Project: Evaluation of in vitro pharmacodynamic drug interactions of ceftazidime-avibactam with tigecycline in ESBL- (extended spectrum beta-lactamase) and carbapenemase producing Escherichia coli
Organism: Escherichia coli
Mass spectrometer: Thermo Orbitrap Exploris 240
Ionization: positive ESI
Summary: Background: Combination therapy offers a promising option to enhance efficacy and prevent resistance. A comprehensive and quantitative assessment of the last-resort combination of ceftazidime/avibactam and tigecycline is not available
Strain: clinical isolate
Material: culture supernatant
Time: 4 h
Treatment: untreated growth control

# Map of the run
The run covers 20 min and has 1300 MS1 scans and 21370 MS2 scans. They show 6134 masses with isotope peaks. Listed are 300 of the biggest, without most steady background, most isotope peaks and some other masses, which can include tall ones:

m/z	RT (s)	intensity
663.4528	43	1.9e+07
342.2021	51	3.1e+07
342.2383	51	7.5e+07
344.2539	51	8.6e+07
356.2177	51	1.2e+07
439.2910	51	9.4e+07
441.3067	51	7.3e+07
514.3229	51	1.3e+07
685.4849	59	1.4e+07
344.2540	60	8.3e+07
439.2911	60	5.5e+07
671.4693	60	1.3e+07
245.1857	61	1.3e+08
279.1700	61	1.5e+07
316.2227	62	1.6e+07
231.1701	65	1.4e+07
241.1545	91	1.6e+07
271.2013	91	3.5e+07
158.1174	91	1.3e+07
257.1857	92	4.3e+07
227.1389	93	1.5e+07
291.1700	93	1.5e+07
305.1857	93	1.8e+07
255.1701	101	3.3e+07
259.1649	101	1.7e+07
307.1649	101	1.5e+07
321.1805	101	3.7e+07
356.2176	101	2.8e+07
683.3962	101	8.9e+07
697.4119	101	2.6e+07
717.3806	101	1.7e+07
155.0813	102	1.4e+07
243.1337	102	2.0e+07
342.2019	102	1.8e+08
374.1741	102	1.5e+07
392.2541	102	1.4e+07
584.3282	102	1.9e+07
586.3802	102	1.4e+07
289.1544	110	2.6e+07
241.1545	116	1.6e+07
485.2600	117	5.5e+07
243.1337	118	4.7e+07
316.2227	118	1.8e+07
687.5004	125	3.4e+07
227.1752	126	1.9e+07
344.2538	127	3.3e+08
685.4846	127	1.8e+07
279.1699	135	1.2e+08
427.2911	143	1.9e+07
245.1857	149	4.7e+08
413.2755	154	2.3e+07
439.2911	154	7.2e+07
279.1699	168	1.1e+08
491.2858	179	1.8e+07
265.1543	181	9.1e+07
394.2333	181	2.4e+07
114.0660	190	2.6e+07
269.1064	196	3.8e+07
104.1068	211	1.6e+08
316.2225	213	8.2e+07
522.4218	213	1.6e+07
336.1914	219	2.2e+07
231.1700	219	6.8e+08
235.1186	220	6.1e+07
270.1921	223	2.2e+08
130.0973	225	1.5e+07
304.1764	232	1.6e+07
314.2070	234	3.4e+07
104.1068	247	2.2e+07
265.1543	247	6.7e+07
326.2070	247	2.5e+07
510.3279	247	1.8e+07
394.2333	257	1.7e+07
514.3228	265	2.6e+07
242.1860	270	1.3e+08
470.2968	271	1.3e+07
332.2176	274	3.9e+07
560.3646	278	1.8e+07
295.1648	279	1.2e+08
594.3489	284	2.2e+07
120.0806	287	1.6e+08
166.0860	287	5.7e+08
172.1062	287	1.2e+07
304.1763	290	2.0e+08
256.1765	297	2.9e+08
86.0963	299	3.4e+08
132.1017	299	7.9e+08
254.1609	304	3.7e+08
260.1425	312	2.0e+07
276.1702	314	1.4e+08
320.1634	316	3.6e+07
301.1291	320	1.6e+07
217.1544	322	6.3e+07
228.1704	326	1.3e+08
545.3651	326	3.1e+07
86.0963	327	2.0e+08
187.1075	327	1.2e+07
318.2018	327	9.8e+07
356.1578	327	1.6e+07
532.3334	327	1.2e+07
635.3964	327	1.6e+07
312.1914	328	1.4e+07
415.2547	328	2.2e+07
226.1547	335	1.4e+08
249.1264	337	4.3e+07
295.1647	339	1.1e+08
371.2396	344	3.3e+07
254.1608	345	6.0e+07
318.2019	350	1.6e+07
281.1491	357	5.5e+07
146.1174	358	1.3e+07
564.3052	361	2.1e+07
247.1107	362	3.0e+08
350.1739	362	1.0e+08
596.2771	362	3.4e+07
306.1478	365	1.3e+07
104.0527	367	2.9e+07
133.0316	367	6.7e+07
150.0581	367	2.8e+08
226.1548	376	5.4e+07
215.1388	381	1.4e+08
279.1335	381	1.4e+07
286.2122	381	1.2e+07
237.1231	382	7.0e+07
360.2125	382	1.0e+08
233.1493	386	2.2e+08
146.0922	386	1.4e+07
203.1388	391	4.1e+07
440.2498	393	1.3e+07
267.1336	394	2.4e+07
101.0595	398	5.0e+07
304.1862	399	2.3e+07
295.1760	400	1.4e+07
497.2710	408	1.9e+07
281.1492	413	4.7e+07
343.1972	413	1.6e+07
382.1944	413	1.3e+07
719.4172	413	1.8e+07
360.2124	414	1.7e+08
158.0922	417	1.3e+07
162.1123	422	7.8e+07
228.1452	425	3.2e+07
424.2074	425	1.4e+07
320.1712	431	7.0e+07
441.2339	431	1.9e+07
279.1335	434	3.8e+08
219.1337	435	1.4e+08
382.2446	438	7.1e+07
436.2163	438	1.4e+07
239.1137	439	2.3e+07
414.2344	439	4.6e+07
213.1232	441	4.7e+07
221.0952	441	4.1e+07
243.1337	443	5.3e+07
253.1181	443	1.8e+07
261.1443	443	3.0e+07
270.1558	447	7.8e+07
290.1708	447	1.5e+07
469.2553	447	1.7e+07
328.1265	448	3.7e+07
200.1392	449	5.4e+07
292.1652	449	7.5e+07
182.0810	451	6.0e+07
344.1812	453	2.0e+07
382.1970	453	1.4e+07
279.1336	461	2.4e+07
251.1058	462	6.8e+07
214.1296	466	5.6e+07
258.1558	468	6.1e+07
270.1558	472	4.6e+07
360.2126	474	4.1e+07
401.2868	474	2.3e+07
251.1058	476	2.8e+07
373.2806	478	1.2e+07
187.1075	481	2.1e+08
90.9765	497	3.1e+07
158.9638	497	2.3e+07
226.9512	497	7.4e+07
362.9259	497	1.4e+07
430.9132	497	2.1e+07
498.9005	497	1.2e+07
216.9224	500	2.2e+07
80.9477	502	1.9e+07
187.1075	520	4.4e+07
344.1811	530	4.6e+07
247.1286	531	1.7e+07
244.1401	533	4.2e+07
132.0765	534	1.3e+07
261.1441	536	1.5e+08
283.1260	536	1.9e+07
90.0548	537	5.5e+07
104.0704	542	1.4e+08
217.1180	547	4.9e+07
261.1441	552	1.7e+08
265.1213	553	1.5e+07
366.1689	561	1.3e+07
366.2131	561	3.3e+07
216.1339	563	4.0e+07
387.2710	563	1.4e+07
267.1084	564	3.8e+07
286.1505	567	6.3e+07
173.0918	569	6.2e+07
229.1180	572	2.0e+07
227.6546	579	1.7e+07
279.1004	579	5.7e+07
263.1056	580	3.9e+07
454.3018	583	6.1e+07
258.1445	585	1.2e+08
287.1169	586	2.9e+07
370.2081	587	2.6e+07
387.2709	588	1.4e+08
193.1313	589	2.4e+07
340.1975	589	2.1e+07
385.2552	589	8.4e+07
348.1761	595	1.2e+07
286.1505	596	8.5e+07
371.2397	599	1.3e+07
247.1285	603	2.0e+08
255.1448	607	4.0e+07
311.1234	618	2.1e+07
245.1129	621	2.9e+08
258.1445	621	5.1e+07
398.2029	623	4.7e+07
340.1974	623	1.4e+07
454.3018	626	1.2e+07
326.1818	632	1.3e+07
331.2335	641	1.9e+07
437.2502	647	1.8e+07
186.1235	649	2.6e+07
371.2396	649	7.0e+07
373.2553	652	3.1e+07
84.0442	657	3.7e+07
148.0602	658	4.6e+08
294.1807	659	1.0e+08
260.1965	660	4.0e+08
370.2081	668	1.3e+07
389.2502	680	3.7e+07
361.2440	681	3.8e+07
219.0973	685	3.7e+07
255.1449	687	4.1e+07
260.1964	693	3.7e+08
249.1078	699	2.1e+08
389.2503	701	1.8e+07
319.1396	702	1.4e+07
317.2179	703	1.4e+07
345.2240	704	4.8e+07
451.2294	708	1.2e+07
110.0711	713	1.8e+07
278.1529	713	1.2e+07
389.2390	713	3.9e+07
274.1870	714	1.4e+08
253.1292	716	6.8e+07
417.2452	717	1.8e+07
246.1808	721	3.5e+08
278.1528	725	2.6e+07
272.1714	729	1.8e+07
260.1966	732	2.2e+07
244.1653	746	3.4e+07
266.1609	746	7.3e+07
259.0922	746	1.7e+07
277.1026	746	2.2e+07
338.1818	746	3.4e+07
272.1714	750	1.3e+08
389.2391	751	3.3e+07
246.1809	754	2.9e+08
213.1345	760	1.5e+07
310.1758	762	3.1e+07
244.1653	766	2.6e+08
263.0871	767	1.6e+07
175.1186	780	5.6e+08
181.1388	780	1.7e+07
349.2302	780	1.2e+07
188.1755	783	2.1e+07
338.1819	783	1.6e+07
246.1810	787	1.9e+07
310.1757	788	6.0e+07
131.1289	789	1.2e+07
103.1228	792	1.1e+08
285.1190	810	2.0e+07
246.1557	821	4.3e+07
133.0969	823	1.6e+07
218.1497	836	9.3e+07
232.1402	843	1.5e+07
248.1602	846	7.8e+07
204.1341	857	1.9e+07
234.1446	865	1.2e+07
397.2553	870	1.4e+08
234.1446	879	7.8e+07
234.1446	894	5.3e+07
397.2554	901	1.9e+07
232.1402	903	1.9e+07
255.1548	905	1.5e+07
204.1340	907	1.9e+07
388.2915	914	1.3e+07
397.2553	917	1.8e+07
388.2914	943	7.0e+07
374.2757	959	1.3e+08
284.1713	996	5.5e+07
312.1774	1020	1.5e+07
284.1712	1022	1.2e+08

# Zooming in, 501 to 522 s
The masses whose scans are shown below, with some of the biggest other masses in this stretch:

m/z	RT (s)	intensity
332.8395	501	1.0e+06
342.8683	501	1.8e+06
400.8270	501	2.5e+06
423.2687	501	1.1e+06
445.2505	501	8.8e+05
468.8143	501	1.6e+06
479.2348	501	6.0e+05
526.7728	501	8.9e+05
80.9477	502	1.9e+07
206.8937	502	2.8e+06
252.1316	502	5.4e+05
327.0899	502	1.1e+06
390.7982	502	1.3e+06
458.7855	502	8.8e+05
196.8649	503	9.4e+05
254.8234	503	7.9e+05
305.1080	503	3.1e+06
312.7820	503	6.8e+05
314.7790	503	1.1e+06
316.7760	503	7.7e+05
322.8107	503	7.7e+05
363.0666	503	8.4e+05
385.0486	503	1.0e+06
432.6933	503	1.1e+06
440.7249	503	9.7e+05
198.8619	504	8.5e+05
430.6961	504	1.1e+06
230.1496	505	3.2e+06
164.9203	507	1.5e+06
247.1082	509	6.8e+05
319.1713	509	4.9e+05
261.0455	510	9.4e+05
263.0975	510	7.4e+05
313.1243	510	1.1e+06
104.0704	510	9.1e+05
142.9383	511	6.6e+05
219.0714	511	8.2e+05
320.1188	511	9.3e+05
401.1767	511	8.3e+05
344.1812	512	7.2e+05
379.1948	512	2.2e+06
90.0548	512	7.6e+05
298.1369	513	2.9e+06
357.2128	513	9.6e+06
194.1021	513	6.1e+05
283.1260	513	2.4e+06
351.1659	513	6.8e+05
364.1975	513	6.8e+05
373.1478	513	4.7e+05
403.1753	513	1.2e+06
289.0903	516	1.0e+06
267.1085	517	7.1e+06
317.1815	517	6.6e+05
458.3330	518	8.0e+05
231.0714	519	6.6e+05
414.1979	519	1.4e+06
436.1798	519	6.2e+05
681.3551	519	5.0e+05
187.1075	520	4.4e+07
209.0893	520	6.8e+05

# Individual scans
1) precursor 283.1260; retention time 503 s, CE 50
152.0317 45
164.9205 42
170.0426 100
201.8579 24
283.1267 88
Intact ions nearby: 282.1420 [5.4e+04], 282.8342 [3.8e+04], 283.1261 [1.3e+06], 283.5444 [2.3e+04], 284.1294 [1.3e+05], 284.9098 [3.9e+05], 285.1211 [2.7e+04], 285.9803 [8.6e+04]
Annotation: Ion C11H20N2NaO5+, likely [M+Na]+ of C11H20N2O5; structure open. Likely class: Carboxylic acids and derivatives.
Fragment ions: m/z 152.0317 C5H7NNaO3+ loss of C6H13NO2 | m/z 170.0426 C5H9NNaO4+ loss of C6H11NO | m/z 283.1267 precursor

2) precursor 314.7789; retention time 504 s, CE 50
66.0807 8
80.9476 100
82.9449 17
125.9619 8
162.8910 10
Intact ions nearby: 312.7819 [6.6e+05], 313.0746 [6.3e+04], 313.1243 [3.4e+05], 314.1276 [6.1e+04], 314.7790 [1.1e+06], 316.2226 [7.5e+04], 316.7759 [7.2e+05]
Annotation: Reads as inorganic or metal-containing ion.

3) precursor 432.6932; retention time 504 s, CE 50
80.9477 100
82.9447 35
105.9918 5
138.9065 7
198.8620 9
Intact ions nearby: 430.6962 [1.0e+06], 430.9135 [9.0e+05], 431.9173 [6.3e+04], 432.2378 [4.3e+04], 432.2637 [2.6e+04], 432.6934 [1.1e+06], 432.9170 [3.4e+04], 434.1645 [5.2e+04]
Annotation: Reads as inorganic or metal-containing ion. A better scan would help confirm this.

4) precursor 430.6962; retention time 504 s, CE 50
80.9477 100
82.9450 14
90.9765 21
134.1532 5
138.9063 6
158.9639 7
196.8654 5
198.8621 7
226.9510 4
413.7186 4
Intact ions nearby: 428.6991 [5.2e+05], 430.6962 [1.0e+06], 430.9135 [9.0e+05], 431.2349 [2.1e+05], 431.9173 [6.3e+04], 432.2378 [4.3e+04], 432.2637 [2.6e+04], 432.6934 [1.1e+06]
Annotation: Reads as inorganic or metal-containing ion.

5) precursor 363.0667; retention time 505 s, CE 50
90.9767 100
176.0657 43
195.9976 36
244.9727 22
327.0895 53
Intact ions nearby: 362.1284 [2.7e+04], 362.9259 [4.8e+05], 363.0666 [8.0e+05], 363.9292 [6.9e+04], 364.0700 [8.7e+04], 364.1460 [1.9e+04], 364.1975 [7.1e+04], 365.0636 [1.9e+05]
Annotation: Reads as inorganic or metal-containing ion. A better scan would help confirm this.

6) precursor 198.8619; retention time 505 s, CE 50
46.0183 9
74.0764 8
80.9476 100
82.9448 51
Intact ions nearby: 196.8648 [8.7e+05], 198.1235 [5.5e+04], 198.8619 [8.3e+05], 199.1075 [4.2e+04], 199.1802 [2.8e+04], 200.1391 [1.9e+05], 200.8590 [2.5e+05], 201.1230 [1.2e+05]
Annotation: Reads as inorganic or metal-containing ion.

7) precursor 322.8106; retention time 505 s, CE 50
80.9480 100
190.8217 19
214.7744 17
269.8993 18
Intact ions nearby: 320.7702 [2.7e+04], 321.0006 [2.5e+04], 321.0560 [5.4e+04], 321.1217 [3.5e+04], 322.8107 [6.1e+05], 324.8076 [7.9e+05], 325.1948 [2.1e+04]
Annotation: Reads as inorganic or metal-containing ion.

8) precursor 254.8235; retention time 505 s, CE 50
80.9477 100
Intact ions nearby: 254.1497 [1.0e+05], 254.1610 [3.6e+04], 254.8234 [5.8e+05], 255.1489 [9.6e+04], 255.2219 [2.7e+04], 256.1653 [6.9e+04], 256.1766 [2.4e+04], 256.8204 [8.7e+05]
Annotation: Reads as inorganic or metal-containing ion.

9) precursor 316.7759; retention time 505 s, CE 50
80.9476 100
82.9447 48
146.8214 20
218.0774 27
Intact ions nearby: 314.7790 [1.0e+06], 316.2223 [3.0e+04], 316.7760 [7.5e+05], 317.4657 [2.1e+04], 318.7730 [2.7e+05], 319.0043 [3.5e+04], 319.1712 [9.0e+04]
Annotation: Reads as inorganic or metal-containing ion.

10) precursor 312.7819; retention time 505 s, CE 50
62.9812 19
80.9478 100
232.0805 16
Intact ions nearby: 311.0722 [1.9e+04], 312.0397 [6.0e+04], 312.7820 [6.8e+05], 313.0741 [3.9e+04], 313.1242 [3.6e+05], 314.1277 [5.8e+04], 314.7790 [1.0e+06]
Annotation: Reads as salt cluster ion (Cl5Na6+).

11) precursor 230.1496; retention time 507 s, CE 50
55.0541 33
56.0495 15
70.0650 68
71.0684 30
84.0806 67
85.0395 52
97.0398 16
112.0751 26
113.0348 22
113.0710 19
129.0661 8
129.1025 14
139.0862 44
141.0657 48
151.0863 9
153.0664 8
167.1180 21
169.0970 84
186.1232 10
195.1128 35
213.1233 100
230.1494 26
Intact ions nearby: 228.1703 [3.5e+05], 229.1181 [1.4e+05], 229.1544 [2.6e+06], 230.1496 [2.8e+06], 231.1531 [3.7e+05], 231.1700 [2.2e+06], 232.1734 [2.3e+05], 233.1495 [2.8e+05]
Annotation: Ion C10H20N3O3+, likely [M+H]+ of C10H19N3O3; structure open.
Chance of each structure for C10H19N3O3 [M+H]+: 0.13 CC(O)C1NC(=O)C(CCCCN)NC1=O (in silico) | 0.87 not listed
Fragment ions: m/z 55.0541 C4H7+ loss of C6H13N3O3 | m/z 56.0495 C3H6N+ loss of C7H14N2O3 | m/z 70.0650 C4H8N+ loss of C6H12N2O3 | m/z 84.0806 C5H10N+ loss of C5H10N2O3 | m/z 85.0395 C3H5N2O+ loss of C7H15NO2 | m/z 97.0398 C4H5N2O+ loss of C6H15NO2 | m/z 112.0751 C6H10NO+ loss of C4H10N2O2 | m/z 113.0348 C4H5N2O2+ loss of C6H15NO | m/z 113.0710 C5H9N2O+ loss of C5H11NO2 | m/z 129.0661 C5H9N2O2+ loss of C5H11NO | m/z 129.1025 C6H13N2O+ loss of C4H7NO2 | m/z 139.0862 C7H11N2O+ loss of C3H9NO2 | m/z 141.0657 C6H9N2O2+ loss of C4H11NO | m/z 151.0863 C8H11N2O+ | m/z 153.0664 C7H9N2O2+ | m/z 167.1180 C9H15N2O+ loss of CH5NO2 | m/z 169.0970 C8H13N2O2+ loss of C2H7NO | m/z 186.1232 C8H16N3O2+ loss of C2H4O | m/z 195.1128 C10H15N2O2+ loss of H2O + NH3 | m/z 213.1233 C10H17N2O3+ loss of NH3 | m/z 230.1494 precursor

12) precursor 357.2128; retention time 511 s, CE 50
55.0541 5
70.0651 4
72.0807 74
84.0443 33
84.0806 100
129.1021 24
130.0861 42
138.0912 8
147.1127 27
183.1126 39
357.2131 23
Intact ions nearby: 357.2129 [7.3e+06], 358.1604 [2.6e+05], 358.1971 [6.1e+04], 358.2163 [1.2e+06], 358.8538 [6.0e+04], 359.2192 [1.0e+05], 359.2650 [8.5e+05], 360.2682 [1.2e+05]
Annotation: Level 3: related to the [M+H]+ ion of PyroGlu-Pro-Lys, NCCCCC(NC(=O)C1CCCN1C(=O)C1CCC(=O)N1)C(=O)O, with +H2 (+2.0157 Da). Likely C16H28N4O5, observed as [M+H]+. Suggests two more hydrogens (a reduced form). Treat the relationship as a lead only.
Fragment ions: m/z 70.0651 C4H8N+ | m/z 72.0807 C4H10N+ | m/z 84.0443 C4H6NO+ | m/z 84.0806 C5H10N+ | m/z 129.1021 C6H13N2O+ | m/z 130.0861 C6H12NO2+ | m/z 147.1127 C6H15N2O2+ | m/z 183.1126 C9H15N2O2+ loss of C7H14N2O3 | m/z 357.2131 precursor

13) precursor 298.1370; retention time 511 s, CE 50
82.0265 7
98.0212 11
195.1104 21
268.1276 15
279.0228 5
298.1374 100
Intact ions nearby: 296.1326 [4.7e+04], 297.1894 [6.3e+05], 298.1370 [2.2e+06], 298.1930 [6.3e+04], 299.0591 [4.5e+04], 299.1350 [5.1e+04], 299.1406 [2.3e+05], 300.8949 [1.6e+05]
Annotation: Ion C11H21N3NaO5+, likely [M+Na]+ of C11H21N3O5; structure open.
Chance of each structure for C11H21N3O5 [M+Na]+: 0.08 Ser-Ile-Gly, CCC(C)C(NC(=O)C(N)CO)C(=O)NCC(=O)O | 0.04 Ser-Leu-Gly, CC(C)CC(NC(=O)C(N)CO)C(=O)NCC(=O)O | 0.88 not listed
Fragment ions: m/z 82.0265 C2H5NNaO+ | m/z 98.0212 C2H5NNaO2+ | m/z 195.1104 C8H16N2NaO2+ loss of C3H5NO3 | m/z 298.1374 precursor

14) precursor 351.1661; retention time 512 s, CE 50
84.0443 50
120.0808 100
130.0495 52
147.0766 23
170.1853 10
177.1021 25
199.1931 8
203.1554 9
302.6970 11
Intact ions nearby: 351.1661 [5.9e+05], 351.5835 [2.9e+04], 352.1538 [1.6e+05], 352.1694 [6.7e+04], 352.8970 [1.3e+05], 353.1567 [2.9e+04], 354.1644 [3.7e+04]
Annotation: Ion C16H23N4O5+, likely [M+H]+ of C16H22N4O5; structure open.
Chance of each structure for C16H22N4O5 [M+H]+: 0.15 Gly-Phe-Gln, NCC(=O)NC(Cc1ccccc1)C(=O)NC(CCC(N)=O)C(=O)O | 0.06 Phe-Gly-Gln, NC(=O)CCC(NC(=O)CNC(=O)C(N)Cc1ccccc1)C(=O)O | 0.79 not listed
Fragment ions: m/z 84.0443 C4H6NO+ | m/z 120.0808 C8H10N+ | m/z 130.0495 C5H8NO3+ | m/z 147.0766 C5H11N2O3+ | m/z 177.1021 C10H13N2O+ loss of C6H10N2O4

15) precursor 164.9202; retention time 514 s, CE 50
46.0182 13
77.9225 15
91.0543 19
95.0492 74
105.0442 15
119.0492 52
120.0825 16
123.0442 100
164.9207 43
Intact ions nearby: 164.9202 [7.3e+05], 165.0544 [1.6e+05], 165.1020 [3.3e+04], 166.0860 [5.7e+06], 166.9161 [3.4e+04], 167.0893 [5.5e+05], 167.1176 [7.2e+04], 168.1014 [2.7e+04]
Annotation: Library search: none. Formula: undetermined.

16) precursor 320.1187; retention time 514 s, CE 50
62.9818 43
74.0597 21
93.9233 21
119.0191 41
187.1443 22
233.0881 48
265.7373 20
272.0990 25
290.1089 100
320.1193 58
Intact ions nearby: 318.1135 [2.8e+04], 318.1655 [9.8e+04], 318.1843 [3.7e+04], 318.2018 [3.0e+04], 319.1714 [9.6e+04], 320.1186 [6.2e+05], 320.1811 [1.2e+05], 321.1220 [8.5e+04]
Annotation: Comes out with scan 13, and the two masses fit one molecule, C11H21N3O5, as [M+Na]+ there and [M+2Na-H]+ here. Going by this scan only: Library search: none. Formula: undetermined. Precursor loses CH2O to 290.1089. Low-mass fragments fit 74.0597 C3H8NO+.

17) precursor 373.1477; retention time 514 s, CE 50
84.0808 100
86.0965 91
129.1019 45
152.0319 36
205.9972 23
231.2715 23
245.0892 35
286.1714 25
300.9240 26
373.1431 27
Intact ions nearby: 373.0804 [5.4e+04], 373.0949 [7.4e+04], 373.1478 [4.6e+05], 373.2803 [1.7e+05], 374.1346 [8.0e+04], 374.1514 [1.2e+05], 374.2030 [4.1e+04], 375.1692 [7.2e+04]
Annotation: Appears at about the same time as scan 14, and the two masses fit one molecule, C16H22N4O5, as [M+H]+ there and [M+Na]+ here. Likely Gly-Phe-Gln, NCC(=O)NC(Cc1ccccc1)C(=O)NC(CCC(N)=O)C(=O)O or a close isomer (C16H22N4O5, [M+Na]+). Likely class: Carboxylic acids and derivatives. Another ion of the same compound would help confirm this.
Fragment ions: m/z 84.0808 C5H10N+ | m/z 86.0965 C5H12N+ | m/z 129.1019 C6H13N2O+ | m/z 152.0319 C5H7NNaO3+ | m/z 245.0892 C11H14N2NaO3+ loss of C5H8N2O2

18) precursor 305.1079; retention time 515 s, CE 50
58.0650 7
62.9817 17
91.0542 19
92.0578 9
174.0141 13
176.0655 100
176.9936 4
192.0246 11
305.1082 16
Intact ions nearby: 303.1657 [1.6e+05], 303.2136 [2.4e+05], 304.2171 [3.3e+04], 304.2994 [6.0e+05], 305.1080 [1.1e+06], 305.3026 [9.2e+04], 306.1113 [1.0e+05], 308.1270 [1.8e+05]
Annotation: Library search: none. Formula: undetermined. Precursor loses C5H7NO3 to 176.0655. Low-mass fragments fit 91.0542 C7H7+, 58.0650 C3H8N+. Often a marker: 91.0542 (benzyl or tropylium); isomers are possible.

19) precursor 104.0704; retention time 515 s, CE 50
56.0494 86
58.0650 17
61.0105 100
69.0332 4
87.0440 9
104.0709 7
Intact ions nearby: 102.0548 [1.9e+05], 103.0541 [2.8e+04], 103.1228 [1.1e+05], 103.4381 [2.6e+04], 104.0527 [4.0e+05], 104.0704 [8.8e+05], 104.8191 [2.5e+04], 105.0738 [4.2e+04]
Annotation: Ion C4H10NO2+, likely [M+H]+ of C4H9NO2; structure open.
Chance of each structure for C4H9NO2 [M+H]+: 0.11 (3-aminooxetan-3-yl)methanol, NC1(CO)COC1 | 0.89 not listed
Fragment ions: m/z 56.0494 C3H6N+ loss of CH4O2 | m/z 58.0650 C3H8N+ loss of CH2O2 | m/z 69.0332 C4H5O+ loss of H2O + NH3 | m/z 87.0440 C4H7O2+ loss of NH3 | m/z 104.0709 precursor

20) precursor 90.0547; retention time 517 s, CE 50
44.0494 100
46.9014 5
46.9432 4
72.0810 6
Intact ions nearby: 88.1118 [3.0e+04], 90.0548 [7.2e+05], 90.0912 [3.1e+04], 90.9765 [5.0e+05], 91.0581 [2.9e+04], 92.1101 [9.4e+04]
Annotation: Ion C3H8NO2+, likely [M+H]+ of C3H7NO2; structure open.
Chance of each structure for C3H7NO2 [M+H]+: 0.18 Sarcosine, CNCC(=O)O | 0.82 not listed
Fragment ions: m/z 44.0494 C2H6N+ loss of CH2O2

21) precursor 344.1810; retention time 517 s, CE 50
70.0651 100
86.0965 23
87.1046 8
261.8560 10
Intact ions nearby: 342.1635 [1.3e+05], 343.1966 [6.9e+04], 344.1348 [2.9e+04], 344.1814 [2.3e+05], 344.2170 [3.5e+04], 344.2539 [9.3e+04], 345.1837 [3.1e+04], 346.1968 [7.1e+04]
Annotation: Ion formula probably C15H26N3O6+. Another ion of the same compound would help confirm this.
Fragment ions: m/z 70.0651 C4H8N+ | m/z 86.0965 C5H12N+

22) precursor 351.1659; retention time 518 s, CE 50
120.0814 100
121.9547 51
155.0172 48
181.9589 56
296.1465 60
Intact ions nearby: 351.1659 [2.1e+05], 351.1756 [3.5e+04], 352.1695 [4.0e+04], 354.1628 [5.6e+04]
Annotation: Appears at about the same time as scan 17, and together they fit one molecule, C16H22N4O5, as [M+Na]+ there and [M+H]+ here. The ion is then C16H23N4O5+.

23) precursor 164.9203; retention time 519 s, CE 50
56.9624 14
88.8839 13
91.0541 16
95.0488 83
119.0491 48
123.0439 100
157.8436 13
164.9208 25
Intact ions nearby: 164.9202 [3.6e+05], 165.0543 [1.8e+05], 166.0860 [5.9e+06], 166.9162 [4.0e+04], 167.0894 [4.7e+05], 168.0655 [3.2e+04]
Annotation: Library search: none. Formula: undetermined.

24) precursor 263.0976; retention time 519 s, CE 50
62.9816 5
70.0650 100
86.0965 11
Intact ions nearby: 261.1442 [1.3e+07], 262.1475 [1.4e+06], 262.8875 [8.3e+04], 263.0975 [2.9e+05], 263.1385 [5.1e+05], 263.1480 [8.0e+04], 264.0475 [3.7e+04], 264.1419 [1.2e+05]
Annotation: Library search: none. Formula candidates: C12H20KN2S+, score 0.15. Low-mass fragments fit 70.0650 C4H8N+. Often a marker: 70.0650 (proline immonium); isomers are possible. The spectrum may be mixed.

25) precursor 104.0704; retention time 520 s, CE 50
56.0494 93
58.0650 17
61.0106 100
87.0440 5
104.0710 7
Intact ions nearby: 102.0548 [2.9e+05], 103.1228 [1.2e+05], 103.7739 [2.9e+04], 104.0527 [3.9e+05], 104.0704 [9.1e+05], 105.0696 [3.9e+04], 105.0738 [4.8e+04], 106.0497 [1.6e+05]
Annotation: Ion C4H10NO2+, likely [M+H]+ of C4H9NO2; structure open.
Chance of each structure for C4H9NO2 [M+H]+: 0.11 (3-aminooxetan-3-yl)methanol, NC1(CO)COC1 | 0.89 not listed
Fragment ions: m/z 56.0494 C3H6N+ loss of CH4O2 | m/z 58.0650 C3H8N+ loss of CH2O2 | m/z 87.0440 C4H7O2+ loss of NH3 | m/z 104.0710 precursor

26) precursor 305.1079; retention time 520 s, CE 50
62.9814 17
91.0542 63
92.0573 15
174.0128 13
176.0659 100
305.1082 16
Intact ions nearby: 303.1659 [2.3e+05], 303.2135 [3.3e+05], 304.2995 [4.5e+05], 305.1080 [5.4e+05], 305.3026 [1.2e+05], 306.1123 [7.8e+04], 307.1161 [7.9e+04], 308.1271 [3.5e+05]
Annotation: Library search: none. Formula: undetermined. Precursor loses C5H7NO3 to 176.0659. Low-mass fragments fit 91.0542 C7H7+. Often a marker: 91.0542 (benzyl or tropylium); isomers are possible.

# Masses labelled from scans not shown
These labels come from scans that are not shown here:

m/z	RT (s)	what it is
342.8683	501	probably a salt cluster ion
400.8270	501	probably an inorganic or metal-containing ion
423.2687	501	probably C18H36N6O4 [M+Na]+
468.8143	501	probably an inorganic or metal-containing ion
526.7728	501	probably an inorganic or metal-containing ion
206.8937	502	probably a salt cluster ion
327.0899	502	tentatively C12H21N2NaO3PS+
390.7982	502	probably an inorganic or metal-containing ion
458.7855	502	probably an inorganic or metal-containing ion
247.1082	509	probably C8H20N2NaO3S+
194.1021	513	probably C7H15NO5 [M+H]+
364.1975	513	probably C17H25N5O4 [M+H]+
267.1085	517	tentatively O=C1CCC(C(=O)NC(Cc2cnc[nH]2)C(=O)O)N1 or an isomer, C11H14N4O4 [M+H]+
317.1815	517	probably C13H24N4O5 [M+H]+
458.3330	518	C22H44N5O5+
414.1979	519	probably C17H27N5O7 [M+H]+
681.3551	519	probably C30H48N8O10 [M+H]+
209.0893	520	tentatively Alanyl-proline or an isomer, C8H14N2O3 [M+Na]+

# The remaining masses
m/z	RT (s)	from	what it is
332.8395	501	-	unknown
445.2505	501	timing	probably [M+2Na-H]+ of the molecule that gives 423.2687 (C18H36N6O4)
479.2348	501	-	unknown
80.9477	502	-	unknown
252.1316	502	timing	probably [M+Na]+ of the molecule that gives 230.1496 (C10H19N3O3)
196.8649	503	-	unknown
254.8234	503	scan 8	probably an inorganic or metal-containing ion
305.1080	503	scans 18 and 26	unknown
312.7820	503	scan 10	probably a salt cluster ion
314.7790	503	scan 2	probably an inorganic or metal-containing ion
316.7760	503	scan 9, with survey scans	probably an isotope peak of 314.7790
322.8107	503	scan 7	probably an inorganic or metal-containing ion
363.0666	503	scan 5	probably an inorganic or metal-containing ion
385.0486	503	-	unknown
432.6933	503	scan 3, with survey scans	probably an isotope peak of 430.6961
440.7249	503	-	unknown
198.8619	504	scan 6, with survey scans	probably an isotope peak of 196.8649
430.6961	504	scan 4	probably an inorganic or metal-containing ion
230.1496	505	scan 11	probably C10H19N3O3 [M+H]+
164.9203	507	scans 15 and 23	unknown
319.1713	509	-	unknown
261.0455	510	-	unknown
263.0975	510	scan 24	unknown
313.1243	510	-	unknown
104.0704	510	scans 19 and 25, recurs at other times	probably C4H9NO2 [M+H]+ (perhaps background, or a peak's tail)
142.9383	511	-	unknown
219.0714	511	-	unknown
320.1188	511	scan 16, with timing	probably [M+2Na-H]+ of the molecule that gives 298.1369 (C11H21N3O5)
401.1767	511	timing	probably [M+2Na-H]+ of the molecule that gives 357.2128 (C16H28N4O5)
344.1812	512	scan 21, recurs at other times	tentatively C15H26N3O6+ (perhaps background, or a peak's tail)
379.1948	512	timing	probably [M+Na]+ of the molecule that gives 357.2128 (C16H28N4O5)
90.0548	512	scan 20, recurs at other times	probably C3H7NO2 [M+H]+ (perhaps background, or a peak's tail)
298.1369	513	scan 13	probably C11H21N3O5 [M+Na]+
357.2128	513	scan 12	probably C16H28N4O5 [M+H]+
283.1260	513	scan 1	probably C11H20N2O5 [M+Na]+
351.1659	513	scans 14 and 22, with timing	probably [M+H]+ of the molecule that gives 373.1478 (likely Gly-Phe-Gln or an isomer)
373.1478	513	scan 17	likely Gly-Phe-Gln or an isomer, C16H22N4O5 [M+Na]+
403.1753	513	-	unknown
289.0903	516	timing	probably [M+Na]+ of the molecule that gives 267.1085 (tentatively O=C1CCC(C(=O)NC(Cc2cnc[nH]2)C(=O)O)N1 or an isomer)
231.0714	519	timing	probably [M+2Na-H]+ of the molecule that gives 209.0893 (tentatively Alanyl-proline or an isomer)
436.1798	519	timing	probably [M+Na]+ of the molecule that gives 414.1979 (C17H27N5O7)
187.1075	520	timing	probably [M+H]+ of the molecule that gives 209.0893 (tentatively Alanyl-proline or an isomer)

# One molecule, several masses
- At 501 s, 2 masses probably come from one molecule, C18H36N6O4: 423.2687 [M+Na]+ and 445.2505 [M+2Na-H]+.
- At 505 s, 2 masses probably come from one molecule, C10H19N3O3: 230.1496 [M+H]+ and 252.1316 [M+Na]+.
- At 513 s, 3 masses probably come from one molecule, C16H28N4O5: 357.2128 [M+H]+, 379.1948 [M+Na]+ and 401.1767 [M+2Na-H]+.
- At 513 s, 2 masses probably come from one molecule, C11H21N3O5: 298.1369 [M+Na]+ and 320.1188 [M+2Na-H]+.
- At 513 s, 2 masses probably come from one molecule, likely Gly-Phe-Gln or an isomer (C16H22N4O5): 373.1478 [M+Na]+ and 351.1659 [M+H]+.
- At 517 s, 2 masses probably come from one molecule, tentatively O=C1CCC(C(=O)NC(Cc2cnc[nH]2)C(=O)O)N1 or an isomer (C11H14N4O4): 267.1085 [M+H]+ and 289.0903 [M+Na]+.
- At 519 s, 2 masses probably come from one molecule, C17H27N5O7: 414.1979 [M+H]+ and 436.1798 [M+Na]+.
- At 520 s, 3 masses probably come from one molecule, tentatively Alanyl-proline or an isomer (C8H14N2O3): 209.0893 [M+Na]+, 187.1075 [M+H]+ and 231.0714 [M+2Na-H]+.